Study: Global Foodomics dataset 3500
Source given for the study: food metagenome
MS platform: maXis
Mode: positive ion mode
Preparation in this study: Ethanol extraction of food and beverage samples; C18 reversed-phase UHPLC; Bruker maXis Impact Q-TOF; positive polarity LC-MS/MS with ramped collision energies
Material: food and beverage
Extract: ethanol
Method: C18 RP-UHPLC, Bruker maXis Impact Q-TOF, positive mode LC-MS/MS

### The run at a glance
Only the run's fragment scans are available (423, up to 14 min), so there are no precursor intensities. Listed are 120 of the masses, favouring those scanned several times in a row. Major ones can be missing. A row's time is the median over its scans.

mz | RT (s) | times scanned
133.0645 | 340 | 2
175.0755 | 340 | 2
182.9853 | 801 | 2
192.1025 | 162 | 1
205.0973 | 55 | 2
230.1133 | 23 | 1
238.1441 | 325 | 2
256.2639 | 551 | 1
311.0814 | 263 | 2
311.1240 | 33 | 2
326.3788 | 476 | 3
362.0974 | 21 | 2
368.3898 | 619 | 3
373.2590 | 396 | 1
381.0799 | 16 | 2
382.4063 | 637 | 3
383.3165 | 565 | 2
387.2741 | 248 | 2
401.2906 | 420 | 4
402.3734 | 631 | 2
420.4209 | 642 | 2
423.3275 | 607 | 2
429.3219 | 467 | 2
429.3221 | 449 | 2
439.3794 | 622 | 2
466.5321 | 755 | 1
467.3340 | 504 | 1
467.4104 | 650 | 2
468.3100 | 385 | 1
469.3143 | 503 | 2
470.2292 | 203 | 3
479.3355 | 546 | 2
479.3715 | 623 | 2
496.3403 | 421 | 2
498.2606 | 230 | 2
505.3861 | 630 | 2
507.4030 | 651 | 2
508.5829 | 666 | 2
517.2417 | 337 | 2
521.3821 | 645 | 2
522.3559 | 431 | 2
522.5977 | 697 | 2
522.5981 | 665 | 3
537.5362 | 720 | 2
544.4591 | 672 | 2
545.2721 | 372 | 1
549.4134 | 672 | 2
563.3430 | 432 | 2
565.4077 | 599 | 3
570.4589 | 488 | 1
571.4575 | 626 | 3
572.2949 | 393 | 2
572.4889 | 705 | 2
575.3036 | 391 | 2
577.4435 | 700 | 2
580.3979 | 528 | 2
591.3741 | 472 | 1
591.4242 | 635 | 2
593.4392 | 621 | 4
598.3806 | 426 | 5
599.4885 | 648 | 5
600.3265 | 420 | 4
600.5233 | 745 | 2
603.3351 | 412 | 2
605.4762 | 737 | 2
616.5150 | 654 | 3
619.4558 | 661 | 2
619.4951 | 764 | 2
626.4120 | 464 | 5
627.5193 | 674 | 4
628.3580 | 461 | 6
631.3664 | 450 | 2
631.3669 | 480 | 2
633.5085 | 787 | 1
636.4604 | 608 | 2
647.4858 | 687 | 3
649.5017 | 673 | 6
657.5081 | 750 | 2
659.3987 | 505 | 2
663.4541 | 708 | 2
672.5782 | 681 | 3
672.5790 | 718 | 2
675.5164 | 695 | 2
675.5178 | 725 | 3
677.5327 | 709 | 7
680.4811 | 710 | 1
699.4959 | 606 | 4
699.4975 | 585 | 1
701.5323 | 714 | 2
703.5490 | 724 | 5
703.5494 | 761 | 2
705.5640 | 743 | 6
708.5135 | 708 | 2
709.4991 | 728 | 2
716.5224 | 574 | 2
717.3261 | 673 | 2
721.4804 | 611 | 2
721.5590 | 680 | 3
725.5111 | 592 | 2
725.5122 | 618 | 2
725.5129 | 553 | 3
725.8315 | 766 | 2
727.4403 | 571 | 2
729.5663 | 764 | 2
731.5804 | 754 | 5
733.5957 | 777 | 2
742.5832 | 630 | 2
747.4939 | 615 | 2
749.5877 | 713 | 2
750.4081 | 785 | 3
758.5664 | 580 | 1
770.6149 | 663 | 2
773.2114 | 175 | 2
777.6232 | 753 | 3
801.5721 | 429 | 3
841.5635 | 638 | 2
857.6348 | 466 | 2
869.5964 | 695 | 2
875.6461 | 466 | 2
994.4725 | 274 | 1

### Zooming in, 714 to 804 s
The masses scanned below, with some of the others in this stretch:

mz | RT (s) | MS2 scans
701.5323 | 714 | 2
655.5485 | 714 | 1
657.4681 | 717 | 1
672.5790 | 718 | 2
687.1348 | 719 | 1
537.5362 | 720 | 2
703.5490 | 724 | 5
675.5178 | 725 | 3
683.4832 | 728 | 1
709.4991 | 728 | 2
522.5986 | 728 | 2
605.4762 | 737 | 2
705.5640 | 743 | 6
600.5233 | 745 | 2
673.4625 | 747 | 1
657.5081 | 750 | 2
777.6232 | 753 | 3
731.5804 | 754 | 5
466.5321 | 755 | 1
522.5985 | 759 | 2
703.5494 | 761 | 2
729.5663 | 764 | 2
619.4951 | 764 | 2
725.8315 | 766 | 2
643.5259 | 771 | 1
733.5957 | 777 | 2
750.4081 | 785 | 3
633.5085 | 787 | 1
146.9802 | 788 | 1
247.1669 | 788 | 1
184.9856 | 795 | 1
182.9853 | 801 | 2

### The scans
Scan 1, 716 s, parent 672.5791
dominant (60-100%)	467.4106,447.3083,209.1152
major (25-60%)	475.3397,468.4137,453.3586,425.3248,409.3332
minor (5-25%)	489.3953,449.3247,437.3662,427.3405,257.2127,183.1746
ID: Ion formula probably C39H78NO7+. This ion alone may not settle the call. Some main peaks are unassigned, so the spectrum may be mixed.

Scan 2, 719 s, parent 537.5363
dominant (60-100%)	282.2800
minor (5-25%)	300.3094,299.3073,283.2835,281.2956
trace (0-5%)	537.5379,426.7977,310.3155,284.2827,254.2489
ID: Composition C34H69N2O2+; not identified further. A better scan would help confirm this.

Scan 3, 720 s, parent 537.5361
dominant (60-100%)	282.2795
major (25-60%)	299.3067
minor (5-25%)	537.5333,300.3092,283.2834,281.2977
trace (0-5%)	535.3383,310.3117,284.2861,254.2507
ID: [M+H]+ of C34H68N2O2; a weak lead is N-[2-(hexadecanoylamino)ethyl]hexadecanamide, CCCCCCCCCCCCCCCC(=O)NCCNC(=O)CCCCCCCCCCCCCCC or something close to it. Likely class: Fatty Acyls. A better scan would help confirm this.

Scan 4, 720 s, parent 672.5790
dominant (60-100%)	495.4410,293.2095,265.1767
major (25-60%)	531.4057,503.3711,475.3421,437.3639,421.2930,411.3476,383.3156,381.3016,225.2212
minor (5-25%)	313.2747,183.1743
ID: Formula: undetermined. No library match.

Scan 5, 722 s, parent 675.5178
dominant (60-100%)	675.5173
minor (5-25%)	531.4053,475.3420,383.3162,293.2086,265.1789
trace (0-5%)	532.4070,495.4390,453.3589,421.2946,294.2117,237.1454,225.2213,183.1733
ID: Ion formula probably C39H72NaO7+.

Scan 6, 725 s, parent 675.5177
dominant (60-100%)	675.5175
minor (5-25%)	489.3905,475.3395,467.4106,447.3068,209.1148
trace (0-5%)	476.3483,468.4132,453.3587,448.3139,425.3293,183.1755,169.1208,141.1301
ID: Ion formula probably C39H72NaO7+.

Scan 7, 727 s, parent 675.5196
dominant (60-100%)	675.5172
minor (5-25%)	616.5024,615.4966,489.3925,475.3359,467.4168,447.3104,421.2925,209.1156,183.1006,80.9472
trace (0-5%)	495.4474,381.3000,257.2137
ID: Neutral losses: C2H4O2 to 615.4966. Composition C39H72NaO7+; not identified further. A better scan would help confirm this.

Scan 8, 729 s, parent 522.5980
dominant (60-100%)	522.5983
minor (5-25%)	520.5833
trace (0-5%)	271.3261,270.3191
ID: Composition C36H76N+; not identified further.

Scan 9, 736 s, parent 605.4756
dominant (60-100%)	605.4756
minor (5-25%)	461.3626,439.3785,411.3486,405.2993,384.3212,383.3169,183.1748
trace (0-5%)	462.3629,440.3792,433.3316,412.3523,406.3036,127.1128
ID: Composition C35H66NaO6+; not identified further. A better scan would help confirm this.

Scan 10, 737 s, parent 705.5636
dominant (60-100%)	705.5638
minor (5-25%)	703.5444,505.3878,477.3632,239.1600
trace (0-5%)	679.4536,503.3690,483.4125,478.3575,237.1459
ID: Ion formula probably C41H78NaO7+. A better scan would help confirm this.

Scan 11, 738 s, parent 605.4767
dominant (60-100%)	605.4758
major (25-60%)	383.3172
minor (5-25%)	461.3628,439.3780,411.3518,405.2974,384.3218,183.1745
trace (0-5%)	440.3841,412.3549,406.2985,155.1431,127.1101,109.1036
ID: Composition C35H66NaO6+; not identified further.

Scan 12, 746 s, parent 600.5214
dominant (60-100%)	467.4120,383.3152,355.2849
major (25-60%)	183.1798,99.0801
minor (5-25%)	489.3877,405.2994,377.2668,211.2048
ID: Ion formula probably C35H70NO6+. This ion alone may not settle the call.

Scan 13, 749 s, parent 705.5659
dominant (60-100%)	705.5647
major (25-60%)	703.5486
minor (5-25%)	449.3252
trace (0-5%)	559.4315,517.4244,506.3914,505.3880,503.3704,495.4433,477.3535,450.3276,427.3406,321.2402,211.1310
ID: Ion formula probably C41H78NaO7+.

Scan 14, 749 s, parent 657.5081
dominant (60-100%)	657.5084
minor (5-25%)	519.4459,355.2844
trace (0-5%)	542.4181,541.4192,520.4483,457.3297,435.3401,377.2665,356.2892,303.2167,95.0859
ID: C39H70NaO6+; most likely C39H70O6 as [M+Na]+. No structure assigned.

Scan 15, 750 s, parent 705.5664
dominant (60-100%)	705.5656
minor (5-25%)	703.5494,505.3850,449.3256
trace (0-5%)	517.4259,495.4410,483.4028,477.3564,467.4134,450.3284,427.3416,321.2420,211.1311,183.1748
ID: Ion formula probably C41H78NaO7+.

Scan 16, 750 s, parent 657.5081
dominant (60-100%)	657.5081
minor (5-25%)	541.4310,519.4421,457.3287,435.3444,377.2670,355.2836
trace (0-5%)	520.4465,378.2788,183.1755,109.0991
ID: C39H70NaO6+; most likely C39H70O6 as [M+Na]+. No structure assigned. Likely class: Glycerolipids.

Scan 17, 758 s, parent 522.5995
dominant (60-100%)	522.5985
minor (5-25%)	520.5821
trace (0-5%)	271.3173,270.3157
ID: Ion formula probably C36H76N+.

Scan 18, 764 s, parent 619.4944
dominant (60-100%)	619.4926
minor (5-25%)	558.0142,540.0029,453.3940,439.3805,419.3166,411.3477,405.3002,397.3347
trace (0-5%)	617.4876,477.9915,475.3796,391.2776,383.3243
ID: Composition C36H68NaO6+; not identified further. A better scan would help confirm this.

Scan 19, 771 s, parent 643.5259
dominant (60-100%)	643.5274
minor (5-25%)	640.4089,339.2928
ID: Ion formula probably C39H72NaO5+. A better scan would help confirm this.

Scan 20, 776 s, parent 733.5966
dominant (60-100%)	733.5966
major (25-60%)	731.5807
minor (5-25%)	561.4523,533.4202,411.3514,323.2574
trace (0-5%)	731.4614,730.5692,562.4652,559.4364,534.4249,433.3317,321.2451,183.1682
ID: Ion formula probably C45H81O7+. This ion alone may not settle the call.

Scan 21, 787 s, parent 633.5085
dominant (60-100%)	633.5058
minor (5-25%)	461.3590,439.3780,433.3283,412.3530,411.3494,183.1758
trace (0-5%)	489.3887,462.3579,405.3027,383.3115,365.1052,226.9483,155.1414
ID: Composition C37H70NaO6+; not identified further.

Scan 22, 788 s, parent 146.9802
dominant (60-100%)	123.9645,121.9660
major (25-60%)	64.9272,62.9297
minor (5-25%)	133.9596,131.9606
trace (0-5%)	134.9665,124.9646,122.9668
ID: Likely inorganic or metal-containing ion.

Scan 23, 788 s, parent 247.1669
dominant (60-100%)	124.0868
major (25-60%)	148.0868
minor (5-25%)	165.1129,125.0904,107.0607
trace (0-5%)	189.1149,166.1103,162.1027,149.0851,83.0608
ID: Ion formula probably C12H19N6+.

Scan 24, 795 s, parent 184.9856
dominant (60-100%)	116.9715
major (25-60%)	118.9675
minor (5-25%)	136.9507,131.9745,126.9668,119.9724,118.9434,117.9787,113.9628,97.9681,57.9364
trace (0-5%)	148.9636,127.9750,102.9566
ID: Likely inorganic or metal-containing ion.

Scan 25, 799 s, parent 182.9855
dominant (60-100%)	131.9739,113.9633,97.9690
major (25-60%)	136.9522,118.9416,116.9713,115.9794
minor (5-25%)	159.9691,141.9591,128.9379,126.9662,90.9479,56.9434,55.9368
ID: Likely inorganic or metal-containing ion.

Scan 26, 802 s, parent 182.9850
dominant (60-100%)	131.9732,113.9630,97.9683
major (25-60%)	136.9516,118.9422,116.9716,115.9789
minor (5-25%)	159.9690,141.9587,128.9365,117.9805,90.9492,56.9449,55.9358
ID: Likely inorganic or metal-containing ion.

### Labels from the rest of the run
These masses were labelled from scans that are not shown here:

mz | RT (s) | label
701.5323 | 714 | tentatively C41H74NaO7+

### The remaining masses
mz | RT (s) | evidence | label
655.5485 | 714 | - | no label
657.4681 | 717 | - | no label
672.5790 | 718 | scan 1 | tentatively C39H78NO7+ (the spectrum may be mixed)
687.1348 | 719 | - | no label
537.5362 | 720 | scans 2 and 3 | tentatively N-[2-(hexadecanoylamino)ethyl]hexadecanamide or an isomer, C34H68N2O2 [M+H]+, usually a lab contaminant
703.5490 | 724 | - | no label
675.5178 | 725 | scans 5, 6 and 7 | tentatively C39H72NaO7+
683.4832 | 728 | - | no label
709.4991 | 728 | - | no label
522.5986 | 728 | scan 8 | probably C36H76N+
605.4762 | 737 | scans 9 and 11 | probably C35H66NaO6+
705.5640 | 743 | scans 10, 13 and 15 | tentatively C41H78NaO7+
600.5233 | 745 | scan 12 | tentatively C35H70NO6+
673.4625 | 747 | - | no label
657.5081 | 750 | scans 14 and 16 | probably C39H70O6 [M+Na]+
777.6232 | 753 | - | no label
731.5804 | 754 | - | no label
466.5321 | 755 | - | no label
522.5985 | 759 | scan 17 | tentatively C36H76N+
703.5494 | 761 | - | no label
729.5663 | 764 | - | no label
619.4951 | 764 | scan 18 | probably C36H68NaO6+
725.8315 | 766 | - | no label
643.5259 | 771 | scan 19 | tentatively C39H72NaO5+
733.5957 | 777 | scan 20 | tentatively C45H81O7+
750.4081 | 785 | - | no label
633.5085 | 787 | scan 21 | probably C37H70NaO6+
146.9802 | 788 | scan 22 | probably an inorganic or metal-containing ion
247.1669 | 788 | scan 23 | tentatively C12H19N6+
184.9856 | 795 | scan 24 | probably an inorganic or metal-containing ion
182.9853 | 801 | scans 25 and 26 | probably an inorganic or metal-containing ion